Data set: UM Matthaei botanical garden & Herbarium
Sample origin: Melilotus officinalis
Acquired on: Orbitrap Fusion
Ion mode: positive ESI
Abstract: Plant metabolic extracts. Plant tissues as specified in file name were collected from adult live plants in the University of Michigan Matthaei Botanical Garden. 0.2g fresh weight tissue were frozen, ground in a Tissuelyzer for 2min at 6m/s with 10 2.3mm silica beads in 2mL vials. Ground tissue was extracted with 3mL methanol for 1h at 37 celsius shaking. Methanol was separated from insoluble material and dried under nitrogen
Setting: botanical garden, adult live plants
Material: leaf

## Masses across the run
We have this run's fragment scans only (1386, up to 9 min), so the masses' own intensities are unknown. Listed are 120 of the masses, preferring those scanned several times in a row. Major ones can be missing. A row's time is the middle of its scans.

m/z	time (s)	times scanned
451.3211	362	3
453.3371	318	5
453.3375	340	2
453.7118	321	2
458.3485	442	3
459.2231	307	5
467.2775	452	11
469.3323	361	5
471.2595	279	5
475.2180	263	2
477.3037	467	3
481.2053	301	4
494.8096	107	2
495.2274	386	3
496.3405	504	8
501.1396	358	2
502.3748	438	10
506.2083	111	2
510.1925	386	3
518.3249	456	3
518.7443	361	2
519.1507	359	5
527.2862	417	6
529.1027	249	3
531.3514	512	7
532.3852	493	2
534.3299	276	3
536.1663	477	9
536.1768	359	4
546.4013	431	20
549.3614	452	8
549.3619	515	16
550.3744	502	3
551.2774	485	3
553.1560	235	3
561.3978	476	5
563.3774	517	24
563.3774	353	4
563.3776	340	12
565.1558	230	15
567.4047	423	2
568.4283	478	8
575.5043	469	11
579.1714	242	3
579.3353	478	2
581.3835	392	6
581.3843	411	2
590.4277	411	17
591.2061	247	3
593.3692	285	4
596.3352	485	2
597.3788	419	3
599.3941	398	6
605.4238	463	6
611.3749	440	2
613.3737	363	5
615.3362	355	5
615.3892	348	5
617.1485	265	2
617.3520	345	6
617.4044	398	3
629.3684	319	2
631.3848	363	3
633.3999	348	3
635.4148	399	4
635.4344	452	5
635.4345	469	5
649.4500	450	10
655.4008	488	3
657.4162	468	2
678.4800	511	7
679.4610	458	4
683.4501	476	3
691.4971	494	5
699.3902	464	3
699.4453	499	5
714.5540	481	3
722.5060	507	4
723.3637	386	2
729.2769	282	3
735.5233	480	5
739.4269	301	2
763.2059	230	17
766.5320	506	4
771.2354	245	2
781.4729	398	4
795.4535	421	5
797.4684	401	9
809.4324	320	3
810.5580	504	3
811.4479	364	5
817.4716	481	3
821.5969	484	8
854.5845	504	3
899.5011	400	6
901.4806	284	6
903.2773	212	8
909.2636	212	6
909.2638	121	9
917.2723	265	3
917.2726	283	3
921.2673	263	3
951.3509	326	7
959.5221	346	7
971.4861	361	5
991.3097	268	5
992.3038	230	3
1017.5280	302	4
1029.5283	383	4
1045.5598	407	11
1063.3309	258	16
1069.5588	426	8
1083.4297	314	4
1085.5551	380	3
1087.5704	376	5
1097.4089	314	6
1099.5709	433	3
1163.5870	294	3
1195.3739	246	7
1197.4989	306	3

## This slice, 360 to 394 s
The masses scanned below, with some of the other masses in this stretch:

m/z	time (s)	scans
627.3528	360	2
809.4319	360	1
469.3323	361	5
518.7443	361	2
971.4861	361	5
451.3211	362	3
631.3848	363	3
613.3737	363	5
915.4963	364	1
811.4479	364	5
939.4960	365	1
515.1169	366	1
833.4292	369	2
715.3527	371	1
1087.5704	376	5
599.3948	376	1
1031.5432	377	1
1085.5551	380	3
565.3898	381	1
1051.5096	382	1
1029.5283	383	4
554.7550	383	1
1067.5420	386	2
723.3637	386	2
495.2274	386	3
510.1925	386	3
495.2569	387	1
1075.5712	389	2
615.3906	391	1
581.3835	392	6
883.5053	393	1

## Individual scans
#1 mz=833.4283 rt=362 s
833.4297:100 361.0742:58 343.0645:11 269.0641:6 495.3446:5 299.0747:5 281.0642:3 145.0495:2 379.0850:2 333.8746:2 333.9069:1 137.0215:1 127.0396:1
Tentatively CC1(C)CCC2(C(=O)O)CCC3(C)C(=CCC4C5(C)CCC(OC6OC(C(=O)O)C(O)C(O)C6OC6OC(CO)C(O)C(O)C6O)C(C)(CO)C5CCC43C)C2C1 or a related isomer (C42H66O15, [M+Na]+).
Possible structures for C42H66O15 [M+Na]+ (probability): CC1(C)CCC2(C(=O)O)CCC3(C)C(=CCC4C5(C)CCC(OC6OC(C(=O)O)C(O)C(O)C6OC6OC(CO)C(O)C(O)C6O)C(C)(CO)C5CCC43C)C2C1: 14% | Azukisaponin III, CC1(C(=O)O)CCC2(C)CCC3(C)C(=CCC4C5(C)CCC(OC6OC(C(=O)O)C(O)C(O)C6OC6OC(CO)C(O)C(O)C6O)C(C)(CO)C5CCC43C)C2C1: 12% | CC1(C)CCC2(C(=O)O)C(O)CC3(C)C(=CCC4C5(C)CCC(OC6OC(C(=O)O)C(O)(C7OC(CO)C(O)C(O)C7O)C(O)C6O)C(C)(C)C5CCC43C)C2C1: 4% | none of these: 70%
Fragment ions: 269.0641 C10H14NaO7+ | 281.0642 C11H14NaO7+ | 299.0747 C11H16NaO8+ | 343.0645 C12H16NaO10+ | 361.0742 C12H18NaO11+ | 495.3446 C30H48NaO4+ | 833.4297 C42H66NaO15+ precursor

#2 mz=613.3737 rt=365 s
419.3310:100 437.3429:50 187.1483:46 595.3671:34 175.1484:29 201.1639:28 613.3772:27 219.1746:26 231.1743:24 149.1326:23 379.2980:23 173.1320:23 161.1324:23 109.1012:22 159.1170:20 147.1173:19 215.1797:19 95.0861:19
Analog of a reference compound (CC(=O)OCC1(C)C(OC(C)=O)CCC2(C)CC3CCC4C(=CC(=O)C5C(C)(C)C(OC(C)=O)CCC45C)CC3(C)CC21); mass difference +13.9793, +O -H2. Ion C36H53O8+, neutral C36H52O8. The link is tentative.
Fragment ions: 95.0861 C7H11+ | 109.1012 C8H13+ | 147.1173 C11H15+ | 149.1326 C11H17+ | 159.1170 C12H15+ | 161.1324 C12H17+ | 173.1320 C13H17+ | 175.1484 C13H19+ | 187.1483 C14H19+ | 201.1639 C15H21+ | 215.1797 C16H23+ | 219.1746 C15H23O+ | 231.1743 C16H23O+ | 419.3310 C30H43O+ | 437.3429 C30H45O2+ | 613.3772 C36H53O8+ precursor

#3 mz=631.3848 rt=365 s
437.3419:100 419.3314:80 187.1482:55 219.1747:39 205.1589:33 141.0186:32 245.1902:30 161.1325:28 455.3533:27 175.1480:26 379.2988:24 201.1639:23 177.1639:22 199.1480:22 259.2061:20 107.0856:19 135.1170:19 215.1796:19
The ion is C36H55O9+.
Fragment ions: 107.0856 C8H11+ | 135.1170 C10H15+ | 141.0186 C6H5O4+ | 161.1325 C12H17+ | 175.1480 C13H19+ | 177.1639 C13H21+ | 187.1482 C14H19+ | 199.1480 C15H19+ | 201.1639 C15H21+ | 205.1589 C14H21O+ | 215.1796 C16H23+ | 219.1747 C15H23O+ | 245.1902 C17H25O+ | 259.2061 C18H27O+ | 419.3314 C30H43O+ | 437.3419 C30H45O2+ | 455.3533 C30H47O3+

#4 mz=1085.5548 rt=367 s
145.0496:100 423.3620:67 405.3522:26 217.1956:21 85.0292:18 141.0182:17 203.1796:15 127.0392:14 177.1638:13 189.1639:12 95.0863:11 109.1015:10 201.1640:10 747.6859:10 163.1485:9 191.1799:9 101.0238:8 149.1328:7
Tentatively CC1=C(O)C(=O)CC(OC2CC(C)(C)CC3C4=CCC5C6(C)CCC(OC7OC(C(=O)O)C(O)C(O)C7OC7OC(CO)C(O)C(O)C7OC7OC(CO)C(O)C(O)C7O)C(C)(CO)C6CCC5(C)C4(C)CCC23C)O1 or a related isomer (C54H84O22, [M+H]+).
Fragment ions: 85.0292 C4H5O2+ | 95.0863 C7H11+ | 101.0238 C4H5O3+ | 109.1015 C8H13+ | 127.0392 C6H7O3+ | 141.0182 C6H5O4+ | 145.0496 C6H9O4+ | 149.1328 C11H17+ | 163.1485 C12H19+ | 177.1638 C13H21+ | 189.1639 C14H21+ | 191.1799 C14H23+ | 201.1640 C15H21+ | 203.1796 C15H23+ | 217.1956 C16H25+ | 405.3522 C30H45+ | 423.3620 C30H47O+

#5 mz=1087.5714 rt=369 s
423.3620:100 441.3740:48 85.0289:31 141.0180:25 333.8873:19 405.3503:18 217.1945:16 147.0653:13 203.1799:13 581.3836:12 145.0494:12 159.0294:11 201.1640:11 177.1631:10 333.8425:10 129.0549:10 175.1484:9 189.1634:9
Likely formula C54H88O23 ([M+H-H2O]+, ion C54H87O22+).
Possible structures for C54H88O23 [M+H-H2O]+ (probability): Primulic acid, CC1OC(OC2C(OC3CCC4(C)C(CCC5(C)C4CC=C4C6CC(C)(C)CCC6(CO)C(O)CC45C)C3(C)C)OC(C(=O)O)C(OC3OC(COC4OC(CO)C(O)C(O)C4O)C(O)C(O)C3O)C2O)C(O)C(O)C1O: 20% | none of these: 80%
Fragment ions: 85.0289 C4H5O2+ | 129.0549 C6H9O3+ | 141.0180 C6H5O4+ | 145.0494 C6H9O4+ | 147.0653 C6H11O4+ | 159.0294 C6H7O5+ | 175.1484 C13H19+ | 189.1634 C14H21+ | 201.1640 C15H21+ | 203.1799 C15H23+ | 423.3620 C30H47O+ | 441.3740 C30H49O2+

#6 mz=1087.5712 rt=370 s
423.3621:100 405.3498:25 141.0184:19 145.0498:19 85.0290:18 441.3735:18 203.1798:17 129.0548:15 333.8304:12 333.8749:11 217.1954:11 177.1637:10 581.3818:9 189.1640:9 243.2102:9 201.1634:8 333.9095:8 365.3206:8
Likely formula C54H88O23 ([M+H-H2O]+, ion C54H87O22+).
Possible structures for C54H88O23 [M+H-H2O]+ (probability): Primulic acid, CC1OC(OC2C(OC3CCC4(C)C(CCC5(C)C4CC=C4C6CC(C)(C)CCC6(CO)C(O)CC45C)C3(C)C)OC(C(=O)O)C(OC3OC(COC4OC(CO)C(O)C(O)C4O)C(O)C(O)C3O)C2O)C(O)C(O)C1O: 20% | none of these: 80%
Fragment ions: 85.0290 C4H5O2+ | 129.0548 C6H9O3+ | 141.0184 C6H5O4+ | 145.0498 C6H9O4+ | 177.1637 C13H21+ | 189.1640 C14H21+ | 201.1634 C15H21+ | 203.1798 C15H23+ | 217.1954 C16H25+ | 365.3206 C27H41+ | 423.3621 C30H47O+ | 441.3735 C30H49O2+

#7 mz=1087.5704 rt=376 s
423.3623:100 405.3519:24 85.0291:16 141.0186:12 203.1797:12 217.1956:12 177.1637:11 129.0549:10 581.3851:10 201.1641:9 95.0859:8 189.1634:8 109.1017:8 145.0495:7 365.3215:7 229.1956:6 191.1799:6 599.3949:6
Likely formula C54H88O23 ([M+H-H2O]+, ion C54H87O22+).
Possible structures for C54H88O23 [M+H-H2O]+ (probability): Primulic acid, CC1OC(OC2C(OC3CCC4(C)C(CCC5(C)C4CC=C4C6CC(C)(C)CCC6(CO)C(O)CC45C)C3(C)C)OC(C(=O)O)C(OC3OC(COC4OC(CO)C(O)C(O)C4O)C(O)C(O)C3O)C2O)C(O)C(O)C1O: 20% | none of these: 80%
Fragment ions: 85.0291 C4H5O2+ | 95.0859 C7H11+ | 109.1017 C8H13+ | 129.0549 C6H9O3+ | 141.0186 C6H5O4+ | 145.0495 C6H9O4+ | 177.1637 C13H21+ | 189.1634 C14H21+ | 191.1799 C14H23+ | 201.1641 C15H21+ | 203.1797 C15H23+ | 217.1956 C16H25+ | 229.1956 C17H25+ | 365.3215 C27H41+ | 405.3519 C30H45+ | 423.3623 C30H47O+ | 599.3949 C36H55O7+

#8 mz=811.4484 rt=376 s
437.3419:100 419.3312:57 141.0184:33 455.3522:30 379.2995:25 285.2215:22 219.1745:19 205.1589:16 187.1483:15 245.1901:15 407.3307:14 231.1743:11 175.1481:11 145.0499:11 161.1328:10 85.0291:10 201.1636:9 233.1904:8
Likely formula C42H66O15 ([M+H]+, ion C42H67O15+).
Fragment ions: 85.0291 C4H5O2+ | 141.0184 C6H5O4+ | 145.0499 C6H9O4+ | 161.1328 C12H17+ | 175.1481 C13H19+ | 187.1483 C14H19+ | 201.1636 C15H21+ | 205.1589 C14H21O+ | 219.1745 C15H23O+ | 231.1743 C16H23O+ | 233.1904 C16H25O+ | 245.1901 C17H25O+ | 285.2215 C20H29O+ | 379.2995 C27H39O+ | 407.3307 C29H43O+ | 419.3312 C30H43O+ | 437.3419 C30H45O2+ | 455.3522 C30H47O3+

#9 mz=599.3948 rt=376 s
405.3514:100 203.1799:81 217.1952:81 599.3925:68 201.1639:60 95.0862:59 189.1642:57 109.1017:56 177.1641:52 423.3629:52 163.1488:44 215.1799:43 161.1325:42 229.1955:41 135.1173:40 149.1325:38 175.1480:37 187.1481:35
Tentatively soyasapogenol B 3-O-beta-glucuronide, CC1(C)CC(O)C2(C)CCC3(C)C(=CCC4C5(C)CCC(OC6OC(C(=O)O)C(O)C(O)C6O)C(C)(CO)C5CCC43C)C2C1 or a related isomer (C36H58O9, [M+H-2H2O]+).
Possible structures for C36H58O9 [M+H-2H2O]+ (probability): soyasapogenol B 3-O-beta-glucuronide, CC1(C)CC(O)C2(C)CCC3(C)C(=CCC4C5(C)CCC(OC6OC(C(=O)O)C(O)C(O)C6O)C(C)(CO)C5CCC43C)C2C1: 24% | none of these: 76%
Fragment ions: 95.0862 C7H11+ | 109.1017 C8H13+ | 135.1173 C10H15+ | 149.1325 C11H17+ | 161.1325 C12H17+ | 163.1488 C12H19+ | 175.1480 C13H19+ | 177.1641 C13H21+ | 187.1481 C14H19+ | 189.1642 C14H21+ | 201.1639 C15H21+ | 203.1799 C15H23+ | 215.1799 C16H23+ | 217.1952 C16H25+ | 229.1955 C17H25+ | 405.3514 C30H45+ | 423.3629 C30H47O+ | 599.3925 C36H55O7+ precursor

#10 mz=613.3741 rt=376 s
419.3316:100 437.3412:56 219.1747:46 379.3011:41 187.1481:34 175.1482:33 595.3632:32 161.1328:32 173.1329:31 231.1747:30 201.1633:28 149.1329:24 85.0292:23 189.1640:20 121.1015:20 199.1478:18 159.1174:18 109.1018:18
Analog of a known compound (CC(=O)OCC1(C)C(OC(C)=O)CCC2(C)CC3CCC4=C(CC(=O)C5C4(C)CCC(OC(C)=O)C5(C)C)CC3(C)CC21); mass difference +13.9793, +O -H2. So [M+H]+ of C36H52O8. The link is tentative.
Fragment ions: 85.0292 C4H5O2+ | 109.1018 C8H13+ | 121.1015 C9H13+ | 149.1329 C11H17+ | 159.1174 C12H15+ | 161.1328 C12H17+ | 173.1329 C13H17+ | 175.1482 C13H19+ | 187.1481 C14H19+ | 189.1640 C14H21+ | 199.1478 C15H19+ | 201.1633 C15H21+ | 219.1747 C15H23O+ | 231.1747 C16H23O+ | 419.3316 C30H43O+ | 437.3412 C30H45O2+ | 595.3632 C36H51O7+ loss of H2O

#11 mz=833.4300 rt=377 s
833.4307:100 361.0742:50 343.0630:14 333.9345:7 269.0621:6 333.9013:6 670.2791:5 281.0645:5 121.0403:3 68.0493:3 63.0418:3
Likely formula C42H66O15 ([M+Na]+, ion C42H66NaO15+).
Possible structures for C42H66O15 [M+Na]+ (probability): CC1(C)CCC2(C(=O)O)CCC3(C)C(=CCC4C5(C)CCC(OC6OC(C(=O)O)C(O)C(O)C6OC6OC(CO)C(O)C(O)C6O)C(C)(CO)C5CCC43C)C2C1: 14% | Azukisaponin III, CC1(C(=O)O)CCC2(C)CCC3(C)C(=CCC4C5(C)CCC(OC6OC(C(=O)O)C(O)C(O)C6OC6OC(CO)C(O)C(O)C6O)C(C)(CO)C5CCC43C)C2C1: 12% | CC1(C)CCC2(C(=O)O)C(O)CC3(C)C(=CCC4C5(C)CCC(OC6OC(C(=O)O)C(O)(C7OC(CO)C(O)C(O)C7O)C(O)C6O)C(C)(C)C5CCC43C)C2C1: 4% | none of these: 70%
Fragment ions: 281.0645 C11H14NaO7+ | 361.0742 C12H18NaO11+ | 833.4307 C42H66NaO15+ precursor

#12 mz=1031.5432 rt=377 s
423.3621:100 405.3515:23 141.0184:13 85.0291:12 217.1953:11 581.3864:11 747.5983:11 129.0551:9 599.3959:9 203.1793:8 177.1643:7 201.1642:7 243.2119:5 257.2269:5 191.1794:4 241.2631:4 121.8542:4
Likely formula C51H82O21 ([M+H]+, ion C51H83O21+).
Fragment ions: 85.0291 C4H5O2+ | 129.0551 C6H9O3+ | 141.0184 C6H5O4+ | 177.1643 C13H21+ | 191.1794 C14H23+ | 201.1642 C15H21+ | 203.1793 C15H23+ | 217.1953 C16H25+ | 243.2119 C18H27+ | 257.2269 C19H29+ | 405.3515 C30H45+ | 423.3621 C30H47O+ | 581.3864 C36H53O6+ | 599.3959 C36H55O7+

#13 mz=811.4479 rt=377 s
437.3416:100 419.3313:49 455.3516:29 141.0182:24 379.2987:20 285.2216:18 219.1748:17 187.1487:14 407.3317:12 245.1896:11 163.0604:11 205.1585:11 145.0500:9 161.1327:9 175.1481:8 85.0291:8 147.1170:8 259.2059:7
Likely formula C42H66O15 ([M+H]+, ion C42H67O15+).
Fragment ions: 85.0291 C4H5O2+ | 141.0182 C6H5O4+ | 145.0500 C6H9O4+ | 147.1170 C11H15+ | 161.1327 C12H17+ | 163.0604 C6H11O5+ | 175.1481 C13H19+ | 187.1487 C14H19+ | 205.1585 C14H21O+ | 219.1748 C15H23O+ | 259.2059 C18H27O+ | 285.2216 C20H29O+ | 407.3317 C29H43O+ | 419.3313 C30H43O+ | 437.3416 C30H45O2+

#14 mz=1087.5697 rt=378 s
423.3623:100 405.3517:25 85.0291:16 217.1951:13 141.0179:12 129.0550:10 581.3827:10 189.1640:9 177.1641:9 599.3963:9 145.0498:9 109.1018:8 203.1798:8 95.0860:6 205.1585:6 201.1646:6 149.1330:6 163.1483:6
Likely formula C54H88O23 ([M+H-H2O]+, ion C54H87O22+).
Possible structures for C54H88O23 [M+H-H2O]+ (probability): Primulic acid, CC1OC(OC2C(OC3CCC4(C)C(CCC5(C)C4CC=C4C6CC(C)(C)CCC6(CO)C(O)CC45C)C3(C)C)OC(C(=O)O)C(OC3OC(COC4OC(CO)C(O)C(O)C4O)C(O)C(O)C3O)C2O)C(O)C(O)C1O: 20% | none of these: 80%
Fragment ions: 85.0291 C4H5O2+ | 95.0860 C7H11+ | 109.1018 C8H13+ | 129.0550 C6H9O3+ | 141.0179 C6H5O4+ | 145.0498 C6H9O4+ | 149.1330 C11H17+ | 163.1483 C12H19+ | 177.1641 C13H21+ | 189.1640 C14H21+ | 201.1646 C15H21+ | 203.1798 C15H23+ | 205.1585 C14H21O+ | 217.1951 C16H25+ | 405.3517 C30H45+ | 423.3623 C30H47O+ | 599.3963 C36H55O7+

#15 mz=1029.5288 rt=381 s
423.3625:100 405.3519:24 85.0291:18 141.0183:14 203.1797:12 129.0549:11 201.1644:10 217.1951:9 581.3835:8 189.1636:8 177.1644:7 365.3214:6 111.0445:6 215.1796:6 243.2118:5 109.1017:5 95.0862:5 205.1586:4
Likely Pisumsaponin I, CC1OC(OC2C(OC3C(OC4CCC5(C)C(CCC6(C)C5CC=C5C7CC(C)(C)CC(OC(=O)CC(=O)O)C7(C)CCC56C)C4(C)CO)OC(C(=O)O)C(O)C3O)OC(CO)C(O)C2O)C(O)C(O)C1O or a close isomer (C51H80O21, [M+H]+). Class: Prenol lipids.
Possible structures for C51H80O21 [M+H]+ (probability): Pisumsaponin I, CC1OC(OC2C(OC3C(OC4CCC5(C)C(CCC6(C)C5CC=C5C7CC(C)(C)CC(OC(=O)CC(=O)O)C7(C)CCC56C)C4(C)CO)OC(C(=O)O)C(O)C3O)OC(CO)C(O)C2O)C(O)C(O)C1O: 8% | 3-(4'O-Malonyl)Rha(1-2)Gal(1-2)GluA-Soyasaponenol B( NMR), CC1OC(OC2C(OC3C(OC4CCC5(C)C(CCC6(C)C5CC=C5C7CC(C)(C)CC(O)C7(C)CCC56C)C4(C)CO)OC(C(=O)O)C(O)C3O)OC(CO)C(O)C2O)C(O)C(O)C1OC(=O)CC(=O)O: 6% | none of these: 86%
Fragment ions: 85.0291 C4H5O2+ | 95.0862 C7H11+ | 109.1017 C8H13+ | 111.0445 C6H7O2+ | 129.0549 C6H9O3+ | 141.0183 C6H5O4+ | 177.1644 C13H21+ | 189.1636 C14H21+ | 201.1644 C15H21+ | 203.1797 C15H23+ | 205.1586 C14H21O+ | 215.1796 C16H23+ | 217.1951 C16H25+ | 243.2118 C18H27+ | 365.3214 C27H41+ | 405.3519 C30H45+ | 423.3625 C30H47O+ | 581.3835 C36H53O6+

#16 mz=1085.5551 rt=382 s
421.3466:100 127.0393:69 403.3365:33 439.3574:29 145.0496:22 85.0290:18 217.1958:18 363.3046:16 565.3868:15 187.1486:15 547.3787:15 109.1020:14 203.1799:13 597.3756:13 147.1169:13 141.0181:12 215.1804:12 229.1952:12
The ion is C54H85O22+.
Fragment ions: 85.0290 C4H5O2+ | 109.1020 C8H13+ | 127.0393 C6H7O3+ | 141.0181 C6H5O4+ | 145.0496 C6H9O4+ | 147.1169 C11H15+ | 187.1486 C14H19+ | 203.1799 C15H23+ | 215.1804 C16H23+ | 217.1958 C16H25+ | 229.1952 C17H25+ | 363.3046 C27H39+ | 403.3365 C30H43+ | 421.3466 C30H45O+ | 439.3574 C30H47O2+

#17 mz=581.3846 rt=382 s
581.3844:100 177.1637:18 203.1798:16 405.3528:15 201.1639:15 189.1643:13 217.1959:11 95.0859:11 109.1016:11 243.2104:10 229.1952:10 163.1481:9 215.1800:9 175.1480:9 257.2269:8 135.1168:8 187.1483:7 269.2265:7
Tentative composition C36H53O6+.
Fragment ions: 95.0859 C7H11+ | 109.1016 C8H13+ | 135.1168 C10H15+ | 163.1481 C12H19+ | 175.1480 C13H19+ | 177.1637 C13H21+ | 187.1483 C14H19+ | 189.1643 C14H21+ | 201.1639 C15H21+ | 203.1798 C15H23+ | 215.1800 C16H23+ | 217.1959 C16H25+ | 229.1952 C17H25+ | 243.2104 C18H27+ | 257.2269 C19H29+ | 269.2265 C20H29+ | 405.3528 C30H45+ | 581.3844 C36H53O6+ precursor

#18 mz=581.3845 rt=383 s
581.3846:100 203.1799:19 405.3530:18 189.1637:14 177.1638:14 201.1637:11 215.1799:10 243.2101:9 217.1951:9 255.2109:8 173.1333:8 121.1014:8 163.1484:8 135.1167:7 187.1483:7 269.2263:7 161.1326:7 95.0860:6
Tentative composition C36H53O6+.
Fragment ions: 95.0860 C7H11+ | 121.1014 C9H13+ | 135.1167 C10H15+ | 161.1326 C12H17+ | 163.1484 C12H19+ | 173.1333 C13H17+ | 177.1638 C13H21+ | 187.1483 C14H19+ | 189.1637 C14H21+ | 201.1637 C15H21+ | 203.1799 C15H23+ | 215.1799 C16H23+ | 217.1951 C16H25+ | 255.2109 C19H27+ | 269.2263 C20H29+ | 405.3530 C30H45+ | 581.3846 C36H53O6+ precursor

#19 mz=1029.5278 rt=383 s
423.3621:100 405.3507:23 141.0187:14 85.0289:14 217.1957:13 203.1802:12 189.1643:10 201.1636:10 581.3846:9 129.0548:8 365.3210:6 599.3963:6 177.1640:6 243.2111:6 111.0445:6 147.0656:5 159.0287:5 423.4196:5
Likely Pisumsaponin I, CC1OC(OC2C(OC3C(OC4CCC5(C)C(CCC6(C)C5CC=C5C7CC(C)(C)CC(OC(=O)CC(=O)O)C7(C)CCC56C)C4(C)CO)OC(C(=O)O)C(O)C3O)OC(CO)C(O)C2O)C(O)C(O)C1O or a close isomer (C51H80O21, [M+H]+). Class: Prenol lipids.
Possible structures for C51H80O21 [M+H]+ (probability): Pisumsaponin I, CC1OC(OC2C(OC3C(OC4CCC5(C)C(CCC6(C)C5CC=C5C7CC(C)(C)CC(OC(=O)CC(=O)O)C7(C)CCC56C)C4(C)CO)OC(C(=O)O)C(O)C3O)OC(CO)C(O)C2O)C(O)C(O)C1O: 8% | 3-(4'O-Malonyl)Rha(1-2)Gal(1-2)GluA-Soyasaponenol B( NMR), CC1OC(OC2C(OC3C(OC4CCC5(C)C(CCC6(C)C5CC=C5C7CC(C)(C)CC(O)C7(C)CCC56C)C4(C)CO)OC(C(=O)O)C(O)C3O)OC(CO)C(O)C2O)C(O)C(O)C1OC(=O)CC(=O)O: 6% | none of these: 86%
Fragment ions: 85.0289 C4H5O2+ | 111.0445 C6H7O2+ | 129.0548 C6H9O3+ | 141.0187 C6H5O4+ | 147.0656 C6H11O4+ | 159.0287 C6H7O5+ | 177.1640 C13H21+ | 189.1643 C14H21+ | 201.1636 C15H21+ | 203.1802 C15H23+ | 217.1957 C16H25+ | 243.2111 C18H27+ | 365.3210 C27H41+ | 423.3621 C30H47O+ | 423.4196 C28H55O2+ | 581.3846 C36H53O6+ | 599.3963 C36H55O7+

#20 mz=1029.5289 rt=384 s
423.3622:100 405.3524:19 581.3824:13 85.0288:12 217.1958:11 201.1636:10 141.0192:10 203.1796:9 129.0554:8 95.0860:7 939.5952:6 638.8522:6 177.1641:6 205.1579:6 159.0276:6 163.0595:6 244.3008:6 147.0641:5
Likely Pisumsaponin I, CC1OC(OC2C(OC3C(OC4CCC5(C)C(CCC6(C)C5CC=C5C7CC(C)(C)CC(OC(=O)CC(=O)O)C7(C)CCC56C)C4(C)CO)OC(C(=O)O)C(O)C3O)OC(CO)C(O)C2O)C(O)C(O)C1O or a close isomer (C51H80O21, [M+H]+). Class: Prenol lipids.
Possible structures for C51H80O21 [M+H]+ (probability): Pisumsaponin I, CC1OC(OC2C(OC3C(OC4CCC5(C)C(CCC6(C)C5CC=C5C7CC(C)(C)CC(OC(=O)CC(=O)O)C7(C)CCC56C)C4(C)CO)OC(C(=O)O)C(O)C3O)OC(CO)C(O)C2O)C(O)C(O)C1O: 8% | 3-(4'O-Malonyl)Rha(1-2)Gal(1-2)GluA-Soyasaponenol B( NMR), CC1OC(OC2C(OC3C(OC4CCC5(C)C(CCC6(C)C5CC=C5C7CC(C)(C)CC(O)C7(C)CCC56C)C4(C)CO)OC(C(=O)O)C(O)C3O)OC(CO)C(O)C2O)C(O)C(O)C1OC(=O)CC(=O)O: 6% | none of these: 86%
Fragment ions: 85.0288 C4H5O2+ | 95.0860 C7H11+ | 129.0554 C6H9O3+ | 141.0192 C6H5O4+ | 177.1641 C13H21+ | 201.1636 C15H21+ | 203.1796 C15H23+ | 217.1958 C16H25+ | 405.3524 C30H45+ | 423.3622 C30H47O+

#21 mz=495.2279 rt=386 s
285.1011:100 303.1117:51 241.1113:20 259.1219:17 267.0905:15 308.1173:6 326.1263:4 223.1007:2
Unassigned.

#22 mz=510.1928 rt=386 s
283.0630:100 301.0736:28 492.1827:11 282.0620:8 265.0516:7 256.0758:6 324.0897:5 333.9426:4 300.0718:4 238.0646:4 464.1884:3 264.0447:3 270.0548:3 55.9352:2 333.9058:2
Mass differences fit H2O to 492.1827.

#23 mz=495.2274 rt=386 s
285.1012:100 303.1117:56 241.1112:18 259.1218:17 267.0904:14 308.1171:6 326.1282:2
Unknown.

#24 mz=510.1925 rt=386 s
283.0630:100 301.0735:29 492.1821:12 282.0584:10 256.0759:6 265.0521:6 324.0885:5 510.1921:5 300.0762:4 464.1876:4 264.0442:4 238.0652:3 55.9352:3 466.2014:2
Mass differences fit H2O to 492.1821.

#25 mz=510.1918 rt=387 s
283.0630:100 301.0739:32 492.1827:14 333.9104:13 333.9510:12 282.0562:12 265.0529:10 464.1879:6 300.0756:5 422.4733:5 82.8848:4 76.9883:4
Formula only (level 4): ion C31H28NO6+; adduct uncertain.
Fragment ions: 301.0739 C19H11NO3+• | 464.1879 C30H26NO4+ loss of CH2O2 | 492.1827 C31H26NO5+ loss of H2O

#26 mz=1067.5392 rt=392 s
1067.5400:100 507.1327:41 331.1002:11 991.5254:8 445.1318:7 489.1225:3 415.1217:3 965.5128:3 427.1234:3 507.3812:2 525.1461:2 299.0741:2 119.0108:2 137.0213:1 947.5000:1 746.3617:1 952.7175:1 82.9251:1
Likely formula C52H84O21 ([M+Na]+, ion C52H84NaO21+).
Fragment ions: 331.1002 C12H20NaO9+ | 415.1217 C16H24NaO11+ | 445.1318 C17H26NaO12+ | 489.1225 C18H26NaO14+ | 507.1327 C18H28NaO15+ | 507.3812 C32H52NaO3+ | 1067.5400 C52H84NaO21+ precursor

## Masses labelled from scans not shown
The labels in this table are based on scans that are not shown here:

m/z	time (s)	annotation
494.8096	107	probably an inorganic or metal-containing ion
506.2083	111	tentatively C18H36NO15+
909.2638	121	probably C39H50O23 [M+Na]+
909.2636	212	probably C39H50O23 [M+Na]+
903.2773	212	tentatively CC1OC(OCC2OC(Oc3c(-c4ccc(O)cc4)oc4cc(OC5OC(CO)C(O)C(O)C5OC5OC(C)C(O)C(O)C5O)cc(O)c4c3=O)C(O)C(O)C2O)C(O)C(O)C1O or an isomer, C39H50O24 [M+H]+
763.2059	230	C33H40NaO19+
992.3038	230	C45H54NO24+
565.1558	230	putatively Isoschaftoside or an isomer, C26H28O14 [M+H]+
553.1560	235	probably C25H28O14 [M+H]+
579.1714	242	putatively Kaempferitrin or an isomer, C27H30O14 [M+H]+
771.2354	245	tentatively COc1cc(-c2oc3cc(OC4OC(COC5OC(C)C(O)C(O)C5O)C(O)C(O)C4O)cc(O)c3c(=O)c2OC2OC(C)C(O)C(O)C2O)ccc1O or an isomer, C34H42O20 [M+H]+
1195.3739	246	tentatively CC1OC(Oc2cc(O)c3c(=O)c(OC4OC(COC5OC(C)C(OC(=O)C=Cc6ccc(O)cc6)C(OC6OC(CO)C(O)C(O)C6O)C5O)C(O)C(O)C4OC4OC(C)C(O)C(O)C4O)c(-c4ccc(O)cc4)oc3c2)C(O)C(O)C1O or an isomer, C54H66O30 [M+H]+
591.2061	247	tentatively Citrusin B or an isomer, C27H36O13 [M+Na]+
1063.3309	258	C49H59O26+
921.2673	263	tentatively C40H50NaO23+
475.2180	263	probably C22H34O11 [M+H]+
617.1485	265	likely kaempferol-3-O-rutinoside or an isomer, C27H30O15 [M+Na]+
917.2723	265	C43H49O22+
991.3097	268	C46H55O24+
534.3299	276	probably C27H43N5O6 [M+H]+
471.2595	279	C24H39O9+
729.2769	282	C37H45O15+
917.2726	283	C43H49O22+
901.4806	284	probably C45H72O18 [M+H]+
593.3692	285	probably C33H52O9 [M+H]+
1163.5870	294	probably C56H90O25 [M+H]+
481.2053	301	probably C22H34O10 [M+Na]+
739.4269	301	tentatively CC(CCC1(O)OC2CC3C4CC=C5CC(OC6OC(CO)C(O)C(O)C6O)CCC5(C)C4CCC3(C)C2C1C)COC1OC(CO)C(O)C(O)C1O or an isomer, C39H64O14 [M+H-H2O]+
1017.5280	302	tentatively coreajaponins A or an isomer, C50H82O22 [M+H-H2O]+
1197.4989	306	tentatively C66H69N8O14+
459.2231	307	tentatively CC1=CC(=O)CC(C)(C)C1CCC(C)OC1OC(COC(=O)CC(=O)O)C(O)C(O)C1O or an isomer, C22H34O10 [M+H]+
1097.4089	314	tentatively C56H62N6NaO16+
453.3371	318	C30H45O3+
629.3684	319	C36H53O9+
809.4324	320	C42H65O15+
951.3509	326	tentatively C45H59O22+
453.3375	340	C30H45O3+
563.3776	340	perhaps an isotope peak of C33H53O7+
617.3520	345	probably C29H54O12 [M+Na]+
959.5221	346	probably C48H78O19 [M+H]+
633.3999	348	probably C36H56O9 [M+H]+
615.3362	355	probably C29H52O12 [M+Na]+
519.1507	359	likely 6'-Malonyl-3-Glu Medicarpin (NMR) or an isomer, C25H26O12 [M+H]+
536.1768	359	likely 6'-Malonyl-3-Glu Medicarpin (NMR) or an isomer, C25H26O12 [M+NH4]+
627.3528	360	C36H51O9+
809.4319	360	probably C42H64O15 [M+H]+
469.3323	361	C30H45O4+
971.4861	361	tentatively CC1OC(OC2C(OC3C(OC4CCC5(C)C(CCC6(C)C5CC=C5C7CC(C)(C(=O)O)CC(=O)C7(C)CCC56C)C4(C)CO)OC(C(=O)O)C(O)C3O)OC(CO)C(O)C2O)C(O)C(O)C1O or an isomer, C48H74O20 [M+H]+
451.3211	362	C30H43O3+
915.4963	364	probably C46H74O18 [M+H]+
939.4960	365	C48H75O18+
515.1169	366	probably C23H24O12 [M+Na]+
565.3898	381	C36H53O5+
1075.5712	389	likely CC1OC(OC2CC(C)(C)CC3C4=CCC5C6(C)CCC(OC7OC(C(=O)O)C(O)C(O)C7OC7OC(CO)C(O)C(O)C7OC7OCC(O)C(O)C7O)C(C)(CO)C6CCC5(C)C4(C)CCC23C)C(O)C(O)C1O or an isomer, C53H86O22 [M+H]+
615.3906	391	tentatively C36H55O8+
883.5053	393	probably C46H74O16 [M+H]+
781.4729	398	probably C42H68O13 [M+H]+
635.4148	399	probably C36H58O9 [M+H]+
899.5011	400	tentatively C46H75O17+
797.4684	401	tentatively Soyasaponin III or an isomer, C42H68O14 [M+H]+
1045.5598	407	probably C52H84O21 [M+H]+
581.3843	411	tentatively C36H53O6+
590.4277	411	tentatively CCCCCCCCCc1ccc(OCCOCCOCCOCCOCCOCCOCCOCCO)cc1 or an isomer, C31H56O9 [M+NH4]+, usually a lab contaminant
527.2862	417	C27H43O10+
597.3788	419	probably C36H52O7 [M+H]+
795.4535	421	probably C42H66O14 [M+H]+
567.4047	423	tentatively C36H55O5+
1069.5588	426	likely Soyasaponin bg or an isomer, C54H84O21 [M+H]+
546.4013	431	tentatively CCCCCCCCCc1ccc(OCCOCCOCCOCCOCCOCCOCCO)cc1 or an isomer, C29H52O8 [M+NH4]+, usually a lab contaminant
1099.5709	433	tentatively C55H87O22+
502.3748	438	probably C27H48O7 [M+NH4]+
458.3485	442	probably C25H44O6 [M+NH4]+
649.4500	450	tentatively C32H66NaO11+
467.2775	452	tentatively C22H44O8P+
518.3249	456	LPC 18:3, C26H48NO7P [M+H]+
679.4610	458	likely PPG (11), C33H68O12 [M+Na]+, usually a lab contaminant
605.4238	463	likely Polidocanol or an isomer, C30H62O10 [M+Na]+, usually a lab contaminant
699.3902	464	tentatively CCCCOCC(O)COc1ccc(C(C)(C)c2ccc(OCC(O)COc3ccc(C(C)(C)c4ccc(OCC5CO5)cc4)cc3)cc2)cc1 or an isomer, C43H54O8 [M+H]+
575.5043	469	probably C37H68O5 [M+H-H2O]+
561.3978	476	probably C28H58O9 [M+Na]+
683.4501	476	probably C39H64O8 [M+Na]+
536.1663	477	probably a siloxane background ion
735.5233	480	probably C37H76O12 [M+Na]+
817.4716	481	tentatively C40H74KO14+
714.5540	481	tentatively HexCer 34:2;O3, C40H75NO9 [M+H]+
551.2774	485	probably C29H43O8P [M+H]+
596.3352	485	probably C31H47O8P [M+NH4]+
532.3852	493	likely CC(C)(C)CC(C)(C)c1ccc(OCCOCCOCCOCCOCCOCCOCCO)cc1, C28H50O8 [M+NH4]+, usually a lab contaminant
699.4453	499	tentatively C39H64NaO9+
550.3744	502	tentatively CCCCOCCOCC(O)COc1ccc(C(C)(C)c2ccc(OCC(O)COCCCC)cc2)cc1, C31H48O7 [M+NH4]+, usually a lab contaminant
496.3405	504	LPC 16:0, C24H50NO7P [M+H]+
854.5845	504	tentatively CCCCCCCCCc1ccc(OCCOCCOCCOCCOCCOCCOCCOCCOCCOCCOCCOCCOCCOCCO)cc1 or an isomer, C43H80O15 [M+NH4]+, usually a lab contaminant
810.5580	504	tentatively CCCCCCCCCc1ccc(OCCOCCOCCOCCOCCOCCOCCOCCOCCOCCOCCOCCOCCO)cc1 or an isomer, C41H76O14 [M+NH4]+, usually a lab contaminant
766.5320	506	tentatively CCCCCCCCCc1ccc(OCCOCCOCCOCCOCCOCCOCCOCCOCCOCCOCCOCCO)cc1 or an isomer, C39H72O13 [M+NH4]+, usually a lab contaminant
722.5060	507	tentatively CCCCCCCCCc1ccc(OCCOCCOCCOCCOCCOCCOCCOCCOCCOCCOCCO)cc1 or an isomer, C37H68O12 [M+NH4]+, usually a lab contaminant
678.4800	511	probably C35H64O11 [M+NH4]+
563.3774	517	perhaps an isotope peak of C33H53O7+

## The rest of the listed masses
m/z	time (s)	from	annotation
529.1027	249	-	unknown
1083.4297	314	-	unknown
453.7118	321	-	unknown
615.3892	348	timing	probably [M+H-H2O]+ of the molecule that gives 633.3999 (C36H56O9)
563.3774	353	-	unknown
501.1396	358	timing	probably [M+H-H2O]+ of the molecule that gives 519.1507 (likely 6'-Malonyl-3-Glu Medicarpin (NMR) or an isomer)
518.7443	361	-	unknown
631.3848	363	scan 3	C36H55O9+
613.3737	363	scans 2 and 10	probably C36H52O8 [M+H]+
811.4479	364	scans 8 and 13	probably C42H66O15 [M+H]+
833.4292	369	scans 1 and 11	tentatively CC1(C)CCC2(C(=O)O)CCC3(C)C(=CCC4C5(C)CCC(OC6OC(C(=O)O)C(O)C(O)C6OC6OC(CO)C(O)C(O)C6O)C(C)(CO)C5CCC43C)C2C1 or an isomer, C42H66O15 [M+Na]+
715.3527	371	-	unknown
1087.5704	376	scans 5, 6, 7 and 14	probably C54H88O23 [M+H-H2O]+
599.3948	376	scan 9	tentatively soyasapogenol B 3-O-beta-glucuronide or an isomer, C36H58O9 [M+H-2H2O]+
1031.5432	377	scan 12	probably C51H82O21 [M+H]+
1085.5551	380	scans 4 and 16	tentatively CC1=C(O)C(=O)CC(OC2CC(C)(C)CC3C4=CCC5C6(C)CCC(OC7OC(C(=O)O)C(O)C(O)C7OC7OC(CO)C(O)C(O)C7OC7OC(CO)C(O)C(O)C7O)C(C)(CO)C6CCC5(C)C4(C)CCC23C)O1 or an isomer, C54H84O22 [M+H]+
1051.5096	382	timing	probably [M+Na]+ of the molecule that gives 1029.5283 (likely Pisumsaponin I or an isomer)
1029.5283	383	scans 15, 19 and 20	likely Pisumsaponin I or an isomer, C51H80O21 [M+H]+
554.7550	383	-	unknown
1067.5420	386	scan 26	probably C52H84O21 [M+Na]+
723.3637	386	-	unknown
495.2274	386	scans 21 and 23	unknown
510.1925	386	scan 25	C31H28NO6+
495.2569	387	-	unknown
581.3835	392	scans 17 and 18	tentatively C36H53O6+
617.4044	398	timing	probably [M+H-H2O]+ of the molecule that gives 635.4148 (C36H58O9)
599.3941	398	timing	probably [M+H-2H2O]+ of the molecule that gives 635.4148 (C36H58O9)
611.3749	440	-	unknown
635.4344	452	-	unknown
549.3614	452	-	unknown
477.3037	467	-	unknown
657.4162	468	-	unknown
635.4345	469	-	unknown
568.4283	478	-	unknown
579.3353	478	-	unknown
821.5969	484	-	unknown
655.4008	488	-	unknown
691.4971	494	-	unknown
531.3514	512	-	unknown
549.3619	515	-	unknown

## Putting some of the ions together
- At 348 s, 2 masses probably come from one molecule, C36H56O9: 633.3999 [M+H]+ and 615.3892 [M+H-H2O]+.
- At 359 s, 2 masses probably come from one molecule, likely 6'-Malonyl-3-Glu Medicarpin (NMR) or an isomer (C25H26O12): 519.1507 [M+H]+ and 501.1396 [M+H-H2O]+.
- At 383 s, 2 masses probably come from one molecule, likely Pisumsaponin I or an isomer (C51H80O21): 1029.5283 [M+H]+ and 1051.5096 [M+Na]+.
- At 399 s, 3 masses probably come from one molecule, C36H58O9: 635.4148 [M+H]+, 617.4044 [M+H-H2O]+ and 599.3941 [M+H-2H2O]+.